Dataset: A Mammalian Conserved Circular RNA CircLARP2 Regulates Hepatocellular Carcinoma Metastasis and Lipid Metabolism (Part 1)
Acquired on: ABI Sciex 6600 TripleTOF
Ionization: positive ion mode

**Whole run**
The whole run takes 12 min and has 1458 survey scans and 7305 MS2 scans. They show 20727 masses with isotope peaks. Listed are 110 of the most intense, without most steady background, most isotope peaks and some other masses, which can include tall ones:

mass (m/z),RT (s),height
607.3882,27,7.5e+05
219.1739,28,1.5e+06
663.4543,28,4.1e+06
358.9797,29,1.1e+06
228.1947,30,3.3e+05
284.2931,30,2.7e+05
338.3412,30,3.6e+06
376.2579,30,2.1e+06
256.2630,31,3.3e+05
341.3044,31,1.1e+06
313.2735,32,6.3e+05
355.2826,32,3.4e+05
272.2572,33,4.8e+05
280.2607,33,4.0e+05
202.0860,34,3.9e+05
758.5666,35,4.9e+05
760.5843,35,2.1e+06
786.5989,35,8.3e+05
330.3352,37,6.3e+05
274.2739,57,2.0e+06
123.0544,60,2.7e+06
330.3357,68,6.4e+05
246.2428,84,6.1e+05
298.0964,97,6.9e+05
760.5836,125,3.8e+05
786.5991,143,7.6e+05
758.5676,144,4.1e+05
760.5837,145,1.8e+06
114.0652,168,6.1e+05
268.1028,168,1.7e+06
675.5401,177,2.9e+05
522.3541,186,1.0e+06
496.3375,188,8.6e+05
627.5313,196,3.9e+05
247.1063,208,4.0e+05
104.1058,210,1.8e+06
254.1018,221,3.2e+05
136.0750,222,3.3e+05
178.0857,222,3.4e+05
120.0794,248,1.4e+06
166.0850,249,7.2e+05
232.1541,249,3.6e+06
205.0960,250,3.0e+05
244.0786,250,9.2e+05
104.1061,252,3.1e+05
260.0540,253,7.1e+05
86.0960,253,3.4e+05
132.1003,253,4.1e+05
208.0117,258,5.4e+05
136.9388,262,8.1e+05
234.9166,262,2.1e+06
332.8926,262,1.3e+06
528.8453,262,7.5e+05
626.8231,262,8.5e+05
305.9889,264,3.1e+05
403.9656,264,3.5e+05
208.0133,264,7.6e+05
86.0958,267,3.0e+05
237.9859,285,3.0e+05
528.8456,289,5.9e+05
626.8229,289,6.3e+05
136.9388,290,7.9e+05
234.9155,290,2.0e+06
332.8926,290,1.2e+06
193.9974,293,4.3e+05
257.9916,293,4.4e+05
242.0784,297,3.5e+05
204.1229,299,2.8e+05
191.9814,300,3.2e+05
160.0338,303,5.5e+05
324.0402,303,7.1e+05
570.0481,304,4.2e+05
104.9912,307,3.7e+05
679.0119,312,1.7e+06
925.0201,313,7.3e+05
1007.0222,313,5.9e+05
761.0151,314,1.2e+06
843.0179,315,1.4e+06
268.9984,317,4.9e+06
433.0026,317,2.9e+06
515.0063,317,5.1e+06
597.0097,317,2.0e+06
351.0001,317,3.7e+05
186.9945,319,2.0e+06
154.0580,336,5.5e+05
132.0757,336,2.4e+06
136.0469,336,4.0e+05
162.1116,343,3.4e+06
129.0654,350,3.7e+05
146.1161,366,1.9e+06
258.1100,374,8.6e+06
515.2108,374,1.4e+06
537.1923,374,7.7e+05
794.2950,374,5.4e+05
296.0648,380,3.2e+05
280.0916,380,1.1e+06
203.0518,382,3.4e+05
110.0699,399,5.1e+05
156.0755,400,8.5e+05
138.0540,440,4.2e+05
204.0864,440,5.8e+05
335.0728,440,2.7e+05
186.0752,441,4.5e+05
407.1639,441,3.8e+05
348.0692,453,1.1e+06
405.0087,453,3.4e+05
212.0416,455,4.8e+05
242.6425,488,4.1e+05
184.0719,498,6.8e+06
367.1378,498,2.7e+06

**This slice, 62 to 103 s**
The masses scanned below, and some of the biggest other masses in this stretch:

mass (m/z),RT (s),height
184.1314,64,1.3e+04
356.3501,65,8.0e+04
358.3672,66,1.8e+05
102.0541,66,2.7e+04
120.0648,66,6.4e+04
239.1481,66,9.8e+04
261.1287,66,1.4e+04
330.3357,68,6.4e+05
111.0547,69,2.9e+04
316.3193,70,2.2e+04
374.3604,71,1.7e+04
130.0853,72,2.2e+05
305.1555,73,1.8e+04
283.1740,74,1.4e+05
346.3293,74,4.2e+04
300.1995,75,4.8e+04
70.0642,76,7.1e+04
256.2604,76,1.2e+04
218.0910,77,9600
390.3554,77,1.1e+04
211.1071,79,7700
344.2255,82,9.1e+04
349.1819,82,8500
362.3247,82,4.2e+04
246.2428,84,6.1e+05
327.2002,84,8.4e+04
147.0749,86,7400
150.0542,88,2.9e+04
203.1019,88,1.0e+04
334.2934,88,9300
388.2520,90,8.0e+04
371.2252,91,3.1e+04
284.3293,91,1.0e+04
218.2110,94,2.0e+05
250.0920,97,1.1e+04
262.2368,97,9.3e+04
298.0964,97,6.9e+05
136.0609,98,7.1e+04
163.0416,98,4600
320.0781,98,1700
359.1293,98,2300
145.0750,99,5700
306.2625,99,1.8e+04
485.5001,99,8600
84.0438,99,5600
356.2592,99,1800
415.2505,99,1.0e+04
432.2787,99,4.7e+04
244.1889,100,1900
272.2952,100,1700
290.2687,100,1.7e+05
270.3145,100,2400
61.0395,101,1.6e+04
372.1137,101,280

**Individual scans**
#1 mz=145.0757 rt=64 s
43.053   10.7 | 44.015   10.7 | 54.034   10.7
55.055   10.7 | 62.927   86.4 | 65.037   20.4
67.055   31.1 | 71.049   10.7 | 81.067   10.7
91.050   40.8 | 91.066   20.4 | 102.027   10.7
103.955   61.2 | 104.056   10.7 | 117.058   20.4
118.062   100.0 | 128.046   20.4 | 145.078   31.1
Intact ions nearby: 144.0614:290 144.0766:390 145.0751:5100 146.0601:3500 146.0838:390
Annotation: Ion formula probably C9H9N2+. This spectrum alone may not be enough to confirm it. Much of the strong signal is not assigned to this ion.

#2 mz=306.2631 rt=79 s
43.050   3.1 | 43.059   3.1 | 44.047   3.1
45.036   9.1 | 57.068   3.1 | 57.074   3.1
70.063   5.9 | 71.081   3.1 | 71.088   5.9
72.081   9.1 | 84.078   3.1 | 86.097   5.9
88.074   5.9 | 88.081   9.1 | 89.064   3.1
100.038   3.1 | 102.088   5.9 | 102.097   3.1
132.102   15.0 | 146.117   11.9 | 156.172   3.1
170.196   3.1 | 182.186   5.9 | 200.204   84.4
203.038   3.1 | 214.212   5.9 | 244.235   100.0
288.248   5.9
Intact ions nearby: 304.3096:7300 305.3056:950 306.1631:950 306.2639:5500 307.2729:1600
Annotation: Composition C16H36NO4+; not identified further. A better scan would help confirm this. Much of the strong signal is not assigned to this ion.

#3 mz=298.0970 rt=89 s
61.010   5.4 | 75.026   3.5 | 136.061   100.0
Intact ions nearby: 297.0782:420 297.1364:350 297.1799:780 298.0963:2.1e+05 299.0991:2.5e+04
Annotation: Putatively 5'-methylthioadenosine (C11H15N5O3S, [M+H]+): CSCC1OC(n2cnc3c(N)ncnc32)C(O)C1O Stereochemistry is not determined. Compound class: Nucleosides, nucleotides, and analogues / 5-deoxyribonucleosides.
Fragment ions:
  m/z 61.010 C2H5S+
  m/z 75.026 C3H7S+
  m/z 136.061 C5H6N5+ protonated adenine

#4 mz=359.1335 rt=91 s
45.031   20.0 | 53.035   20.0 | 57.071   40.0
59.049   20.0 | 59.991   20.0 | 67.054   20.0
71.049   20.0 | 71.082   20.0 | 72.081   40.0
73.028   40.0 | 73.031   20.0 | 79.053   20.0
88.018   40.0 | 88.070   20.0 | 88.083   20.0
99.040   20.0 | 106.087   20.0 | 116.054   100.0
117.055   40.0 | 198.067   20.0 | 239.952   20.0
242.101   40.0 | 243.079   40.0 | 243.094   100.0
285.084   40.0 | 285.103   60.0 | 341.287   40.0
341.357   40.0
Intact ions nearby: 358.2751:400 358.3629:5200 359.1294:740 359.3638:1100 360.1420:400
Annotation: By mass alone: 106.087 C4H12NO2+, 73.028 C3H5O2+, 72.081 C4H10N+, 59.049 C3H7O+, 57.071 C4H9+.

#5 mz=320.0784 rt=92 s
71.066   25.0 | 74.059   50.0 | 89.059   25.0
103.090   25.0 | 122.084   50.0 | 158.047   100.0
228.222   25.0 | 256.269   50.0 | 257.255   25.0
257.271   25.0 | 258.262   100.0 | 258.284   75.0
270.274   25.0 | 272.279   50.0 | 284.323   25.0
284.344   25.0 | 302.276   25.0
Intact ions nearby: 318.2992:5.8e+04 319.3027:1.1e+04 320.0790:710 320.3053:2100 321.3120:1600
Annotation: Comes out with scan 3, and together they fit one molecule, C11H15N5O3S, as [M+H]+ there and [M+Na]+ here. From this scan alone: By mass alone: 89.059 C4H9O2+, 74.059 C3H8NO+. Possible markers: 89.059 (polyethylene glycol unit). The spectrum may be mixed.

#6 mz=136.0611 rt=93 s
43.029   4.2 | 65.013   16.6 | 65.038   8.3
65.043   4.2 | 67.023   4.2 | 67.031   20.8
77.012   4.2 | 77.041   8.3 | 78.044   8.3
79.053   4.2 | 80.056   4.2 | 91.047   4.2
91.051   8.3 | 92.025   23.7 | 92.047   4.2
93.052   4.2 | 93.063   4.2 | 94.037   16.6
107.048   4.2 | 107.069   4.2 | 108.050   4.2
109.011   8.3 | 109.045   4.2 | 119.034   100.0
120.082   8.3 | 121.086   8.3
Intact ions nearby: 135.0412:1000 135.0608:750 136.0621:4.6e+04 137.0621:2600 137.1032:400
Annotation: Elutes with scan 3, whose fragments include this mass, so it may be a piece broken off in the ion source. Without that clue: Composition C5H6N5+; not identified further. A better scan would help confirm this.
Fragment ions:
  m/z 65.013 C3HN2+ loss of C2H5N3
  m/z 77.012 C4HN2+ loss of CH5N3
  m/z 92.025 C4H2N3+ loss of CH4N2
  m/z 119.034 C5H3N4+ loss of NH3

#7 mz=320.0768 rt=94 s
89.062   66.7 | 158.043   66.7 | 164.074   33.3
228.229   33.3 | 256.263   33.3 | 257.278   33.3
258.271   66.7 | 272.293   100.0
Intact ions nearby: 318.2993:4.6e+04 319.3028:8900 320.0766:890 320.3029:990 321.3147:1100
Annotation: Elutes with scan 3, and together they fit one molecule, C11H15N5O3S, as [M+H]+ there and [M+Na]+ here. So this ion is probably C11H15N5NaO3S+.

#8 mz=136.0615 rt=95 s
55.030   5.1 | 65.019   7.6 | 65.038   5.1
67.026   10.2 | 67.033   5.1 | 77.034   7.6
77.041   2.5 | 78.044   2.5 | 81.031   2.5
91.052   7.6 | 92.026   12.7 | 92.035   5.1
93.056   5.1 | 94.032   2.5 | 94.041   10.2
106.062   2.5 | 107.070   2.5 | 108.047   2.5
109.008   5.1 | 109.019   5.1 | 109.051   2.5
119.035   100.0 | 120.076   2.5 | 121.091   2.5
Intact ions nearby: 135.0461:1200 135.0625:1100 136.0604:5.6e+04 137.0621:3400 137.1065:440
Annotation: Appears at about the same time as scan 3, which has this ion among its fragments, so it may be a piece formed before the scan. Going by this scan only: Composition C5H6N5+; not identified further. Class: Imidazopyrimidines. A better scan would help confirm this.
Fragment ions:
  m/z 55.030 C2H3N2+ loss of C3H3N3
  m/z 119.035 C5H3N4+ loss of NH3

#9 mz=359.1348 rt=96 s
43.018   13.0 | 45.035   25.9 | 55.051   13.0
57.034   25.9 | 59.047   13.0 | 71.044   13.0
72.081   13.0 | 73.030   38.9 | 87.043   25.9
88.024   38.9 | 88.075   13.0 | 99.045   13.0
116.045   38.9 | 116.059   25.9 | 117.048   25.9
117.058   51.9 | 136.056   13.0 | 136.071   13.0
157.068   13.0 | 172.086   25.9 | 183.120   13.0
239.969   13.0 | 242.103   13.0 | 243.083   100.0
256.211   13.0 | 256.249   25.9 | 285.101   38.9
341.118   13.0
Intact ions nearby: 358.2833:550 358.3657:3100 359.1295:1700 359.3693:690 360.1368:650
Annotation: Ion formula probably C17H19N4O5+. Class: Pteridines and derivatives.
Fragment ions:
  m/z 43.018 C2H3O+
  m/z 57.034 C3H5O+
  m/z 72.081 C4H10N+
  m/z 88.075 C4H10NO+
  m/z 99.045 C5H7O2+
  m/z 116.045 C3H6N3O2+
  m/z 136.071 C3H10N3O3+
  m/z 172.086 C10H10N3+ loss of C7H9NO5
  m/z 242.103 C11H16NO5+ loss of C6H3N3

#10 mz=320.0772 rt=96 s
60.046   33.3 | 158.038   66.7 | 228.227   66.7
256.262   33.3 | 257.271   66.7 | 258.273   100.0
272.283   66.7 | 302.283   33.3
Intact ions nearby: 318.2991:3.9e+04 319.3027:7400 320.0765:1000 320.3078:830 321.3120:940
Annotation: Comes out with scan 3, and together they fit one molecule, C11H15N5O3S, as [M+H]+ there and [M+Na]+ here. So this ion is probably C11H15N5NaO3S+.

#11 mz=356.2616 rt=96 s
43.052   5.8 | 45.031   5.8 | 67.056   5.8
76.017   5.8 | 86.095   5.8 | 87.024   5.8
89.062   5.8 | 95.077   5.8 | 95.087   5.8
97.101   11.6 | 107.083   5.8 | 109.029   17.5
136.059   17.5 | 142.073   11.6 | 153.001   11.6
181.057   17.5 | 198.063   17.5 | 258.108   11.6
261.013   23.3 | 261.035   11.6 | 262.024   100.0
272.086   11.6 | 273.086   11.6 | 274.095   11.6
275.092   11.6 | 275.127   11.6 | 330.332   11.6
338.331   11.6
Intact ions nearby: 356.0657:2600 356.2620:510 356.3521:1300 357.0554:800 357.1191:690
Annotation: By mass alone: 97.101 C7H13+, 95.087 C7H11+, 86.095 C5H12N+. The spectrum may be mixed.

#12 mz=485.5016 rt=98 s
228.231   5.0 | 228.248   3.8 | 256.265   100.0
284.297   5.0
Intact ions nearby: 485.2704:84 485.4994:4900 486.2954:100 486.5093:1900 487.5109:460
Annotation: Formula candidates: C30H65N2O2+ 0.69. The first would be C30H64N2O2 as [M+H]+. Under C30H65N2O2+: fragment formulas: 284.297 C18H38NO+, 256.265 C16H34NO+, 228.231 C14H30NO+.

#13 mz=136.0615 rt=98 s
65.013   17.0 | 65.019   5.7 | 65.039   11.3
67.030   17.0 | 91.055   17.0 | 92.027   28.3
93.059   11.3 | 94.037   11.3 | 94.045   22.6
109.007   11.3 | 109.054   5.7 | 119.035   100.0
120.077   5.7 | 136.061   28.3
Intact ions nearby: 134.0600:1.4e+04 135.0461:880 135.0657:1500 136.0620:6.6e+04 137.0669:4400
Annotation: Comes out with scan 3, which has this ion among its fragments, so it may be a piece broken off in the ion source. Without that clue: Composition C5H6N5+; not identified further. Class: Imidazopyrimidines. A better scan would help confirm this.
Fragment ions:
  m/z 65.013 C3HN2+ loss of C2H5N3
  m/z 67.030 C3H3N2+ loss of C2H3N3
  m/z 119.035 C5H3N4+ loss of NH3
  m/z 136.061 C5H6N5+ (precursor)

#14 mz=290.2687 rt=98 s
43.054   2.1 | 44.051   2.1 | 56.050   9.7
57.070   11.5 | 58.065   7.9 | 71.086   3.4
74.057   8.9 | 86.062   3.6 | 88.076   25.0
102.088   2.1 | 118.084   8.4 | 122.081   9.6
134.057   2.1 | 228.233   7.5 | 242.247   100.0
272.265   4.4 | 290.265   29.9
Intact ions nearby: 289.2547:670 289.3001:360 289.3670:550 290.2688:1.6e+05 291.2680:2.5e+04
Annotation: [M+H]+ of C16H35NO3; a weak lead is N,N-bis(2-hydroxyethyl)dodecan-1-amine oxide, CCCCCCCCCCCC[N+]([O-])(CCO)CCO or something close to it. Class: Organonitrogen compounds.
Fragment ions:
  m/z 56.050 C3H6N+
  m/z 57.070 C4H9+
  m/z 58.065 C3H8N+
  m/z 88.076 C4H10NO+
  m/z 122.081 C4H12NO3+ loss of C12H24
  m/z 228.233 C14H30NO+ loss of C2H6O2
  m/z 242.247 C15H32NO+ loss of CH4O2
  m/z 290.265 C16H36NO3+ (precursor)
Structure candidates for C16H35NO3 [M+H]+, most likely first:
  N,N-bis(2-hydroxyethyl)dodecan-1-amine oxide, CCCCCCCCCCCC[N+]([O-])(CCO)CCO: 40%
  none of these: 60%

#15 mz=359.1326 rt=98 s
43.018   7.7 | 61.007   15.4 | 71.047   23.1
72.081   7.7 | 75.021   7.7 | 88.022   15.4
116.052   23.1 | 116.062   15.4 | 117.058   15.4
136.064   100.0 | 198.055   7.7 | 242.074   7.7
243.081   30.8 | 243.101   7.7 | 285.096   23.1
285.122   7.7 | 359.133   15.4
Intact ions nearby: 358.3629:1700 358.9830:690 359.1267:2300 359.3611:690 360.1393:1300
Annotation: By mass alone: 72.081 C4H10N+, 43.018 C2H3O+.

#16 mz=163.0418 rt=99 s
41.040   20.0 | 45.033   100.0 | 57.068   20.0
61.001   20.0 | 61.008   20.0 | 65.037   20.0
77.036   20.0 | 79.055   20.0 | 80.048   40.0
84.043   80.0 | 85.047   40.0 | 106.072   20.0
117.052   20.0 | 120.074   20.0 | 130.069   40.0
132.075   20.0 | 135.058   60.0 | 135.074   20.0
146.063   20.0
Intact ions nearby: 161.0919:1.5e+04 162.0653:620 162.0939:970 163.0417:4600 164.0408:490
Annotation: By mass alone: 45.033 C2H5O+.

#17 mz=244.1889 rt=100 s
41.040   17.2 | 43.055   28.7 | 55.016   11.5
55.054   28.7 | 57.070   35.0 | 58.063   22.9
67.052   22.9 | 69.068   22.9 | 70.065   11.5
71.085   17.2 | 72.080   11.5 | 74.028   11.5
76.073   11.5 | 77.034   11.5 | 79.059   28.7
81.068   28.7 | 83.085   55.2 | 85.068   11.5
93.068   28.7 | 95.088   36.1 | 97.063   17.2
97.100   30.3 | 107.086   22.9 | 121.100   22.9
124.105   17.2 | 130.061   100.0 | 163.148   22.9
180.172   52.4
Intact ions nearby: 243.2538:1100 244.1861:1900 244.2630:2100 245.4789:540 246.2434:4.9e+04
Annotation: Ion formula probably C13H26NO3+. The spectrum may be mixed.

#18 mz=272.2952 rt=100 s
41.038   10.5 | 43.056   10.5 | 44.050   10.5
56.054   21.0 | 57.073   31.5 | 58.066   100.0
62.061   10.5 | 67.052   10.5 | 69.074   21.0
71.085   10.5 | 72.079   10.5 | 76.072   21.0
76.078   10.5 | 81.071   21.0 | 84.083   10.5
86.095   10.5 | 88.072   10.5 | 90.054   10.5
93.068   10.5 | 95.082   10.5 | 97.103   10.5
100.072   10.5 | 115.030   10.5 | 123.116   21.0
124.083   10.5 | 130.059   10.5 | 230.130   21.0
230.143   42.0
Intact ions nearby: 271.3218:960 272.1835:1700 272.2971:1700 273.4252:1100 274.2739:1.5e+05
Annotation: By mass alone: 86.095 C5H12N+, 71.085 C5H11+, 62.061 C2H8NO+, 58.066 C3H8N+, 44.050 C2H6N+, 41.038 C3H5+. The spectrum may be mixed.

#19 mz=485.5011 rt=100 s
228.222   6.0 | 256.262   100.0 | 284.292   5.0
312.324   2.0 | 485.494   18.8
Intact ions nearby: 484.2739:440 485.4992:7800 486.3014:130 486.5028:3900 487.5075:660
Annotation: Formula candidates: C30H65N2O2+ 0.56. The first would be C30H64N2O2 as [M+H]+. Under C30H65N2O2+: fragments: 284.292 C18H38NO+, 256.262 C16H34NO+.

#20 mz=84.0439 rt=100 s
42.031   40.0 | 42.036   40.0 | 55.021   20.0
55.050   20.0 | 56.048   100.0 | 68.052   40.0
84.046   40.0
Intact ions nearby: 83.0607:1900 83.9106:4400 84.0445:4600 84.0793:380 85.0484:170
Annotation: Composition C4H6NO+; not identified further. A better scan would help confirm this. The spectrum may be mixed.

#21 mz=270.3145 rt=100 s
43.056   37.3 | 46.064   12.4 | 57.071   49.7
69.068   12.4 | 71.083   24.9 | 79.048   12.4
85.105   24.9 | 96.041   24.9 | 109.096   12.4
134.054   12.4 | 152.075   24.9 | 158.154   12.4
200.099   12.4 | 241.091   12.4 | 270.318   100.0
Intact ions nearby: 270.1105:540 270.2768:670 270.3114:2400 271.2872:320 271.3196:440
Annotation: By mass alone: 69.068 C5H9+, 57.071 C4H9+, 46.064 C2H8N+.

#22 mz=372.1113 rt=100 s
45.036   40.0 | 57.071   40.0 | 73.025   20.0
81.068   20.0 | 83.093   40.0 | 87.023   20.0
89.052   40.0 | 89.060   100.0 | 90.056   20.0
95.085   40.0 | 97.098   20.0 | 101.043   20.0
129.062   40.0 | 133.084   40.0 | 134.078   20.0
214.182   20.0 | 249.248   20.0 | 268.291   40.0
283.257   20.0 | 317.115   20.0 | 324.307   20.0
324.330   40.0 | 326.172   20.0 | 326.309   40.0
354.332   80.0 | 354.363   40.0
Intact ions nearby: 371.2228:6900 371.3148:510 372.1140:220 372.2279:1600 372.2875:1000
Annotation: By mass alone: 95.085 C7H11+, 90.056 C3H8NO2+, 89.060 C4H9O2+, 57.071 C4H9+. Possible markers: 89.060 (polyethylene glycol unit). The spectrum may be mixed.

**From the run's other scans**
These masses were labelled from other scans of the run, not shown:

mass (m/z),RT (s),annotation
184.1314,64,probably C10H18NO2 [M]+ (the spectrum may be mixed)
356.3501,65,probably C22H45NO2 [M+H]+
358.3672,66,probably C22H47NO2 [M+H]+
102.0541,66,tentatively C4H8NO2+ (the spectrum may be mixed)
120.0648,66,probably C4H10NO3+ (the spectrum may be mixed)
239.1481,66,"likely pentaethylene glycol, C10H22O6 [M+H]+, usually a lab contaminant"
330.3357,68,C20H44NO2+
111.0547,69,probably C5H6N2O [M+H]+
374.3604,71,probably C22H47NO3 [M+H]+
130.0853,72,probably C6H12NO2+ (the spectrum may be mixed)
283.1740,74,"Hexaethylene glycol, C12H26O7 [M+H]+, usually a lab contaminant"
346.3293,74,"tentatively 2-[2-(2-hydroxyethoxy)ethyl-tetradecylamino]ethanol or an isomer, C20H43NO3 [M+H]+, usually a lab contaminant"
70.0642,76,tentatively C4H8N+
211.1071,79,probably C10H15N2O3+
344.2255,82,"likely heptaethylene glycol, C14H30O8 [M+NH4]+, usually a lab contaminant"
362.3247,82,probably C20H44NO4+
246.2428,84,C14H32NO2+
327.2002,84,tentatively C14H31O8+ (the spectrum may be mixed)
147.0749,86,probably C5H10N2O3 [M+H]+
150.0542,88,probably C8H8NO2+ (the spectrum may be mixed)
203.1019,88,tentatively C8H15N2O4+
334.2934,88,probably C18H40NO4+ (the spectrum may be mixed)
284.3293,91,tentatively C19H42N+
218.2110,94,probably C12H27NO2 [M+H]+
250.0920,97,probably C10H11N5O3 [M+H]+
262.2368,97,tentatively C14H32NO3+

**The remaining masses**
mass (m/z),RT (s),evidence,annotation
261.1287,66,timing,"probably [M+Na]+ of the molecule that gives 239.1481 (likely pentaethylene glycol), usually a lab contaminant"
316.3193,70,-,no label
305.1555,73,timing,"probably [M+Na]+ of the molecule that gives 283.1740 (Hexaethylene glycol), usually a lab contaminant"
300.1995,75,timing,"probably [M+NH4]+ of the molecule that gives 283.1740 (Hexaethylene glycol), usually a lab contaminant"
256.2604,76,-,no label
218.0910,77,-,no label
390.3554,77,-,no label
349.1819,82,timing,"probably [M+Na]+ of the molecule that gives 344.2255 (likely heptaethylene glycol), usually a lab contaminant"
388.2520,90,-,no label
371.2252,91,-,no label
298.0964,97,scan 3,"putatively 5'-methylthioadenosine, C11H15N5O3S [M+H]+"
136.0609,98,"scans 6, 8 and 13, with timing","C5H6N5+, probably an in-source fragment of the molecule that gives 298.0964 (putatively 5'-methylthioadenosine)"
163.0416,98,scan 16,no label
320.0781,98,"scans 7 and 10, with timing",probably [M+Na]+ of the molecule that gives 298.0964 (putatively 5'-methylthioadenosine)
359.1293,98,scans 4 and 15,no label
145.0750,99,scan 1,tentatively C9H9N2+ (the spectrum may be mixed)
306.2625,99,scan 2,probably C16H36NO4+ (the spectrum may be mixed)
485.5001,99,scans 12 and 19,no label
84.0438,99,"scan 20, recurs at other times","probably C4H6NO+ (the spectrum may be mixed) (perhaps background, or a peak's tail)"
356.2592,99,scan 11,no label
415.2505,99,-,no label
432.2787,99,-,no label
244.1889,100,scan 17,tentatively C13H26NO3+ (the spectrum may be mixed)
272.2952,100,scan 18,no label
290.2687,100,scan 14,"tentatively N,N-bis(2-hydroxyethyl)dodecan-1-amine oxide or an isomer, C16H35NO3 [M+H]+, usually a lab contaminant"
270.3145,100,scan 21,no label
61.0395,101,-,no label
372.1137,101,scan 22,no label

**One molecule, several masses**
- At 66 s, 2 masses probably come from one molecule, likely pentaethylene glycol (C10H22O6), usually a lab contaminant: 239.1481 [M+H]+ and 261.1287 [M+Na]+.
- At 74 s, 3 masses probably come from one molecule, Hexaethylene glycol (C12H26O7), usually a lab contaminant: 283.1740 [M+H]+, 305.1555 [M+Na]+ and 300.1995 [M+NH4]+.
- At 82 s, 2 masses probably come from one molecule, likely heptaethylene glycol (C14H30O8), usually a lab contaminant: 344.2255 [M+NH4]+ and 349.1819 [M+Na]+.
- At 97 s, 3 masses probably come from one molecule, putatively 5'-methylthioadenosine (C11H15N5O3S): 298.0964 [M+H]+, 320.0781 [M+Na]+ and 136.0609 fragment.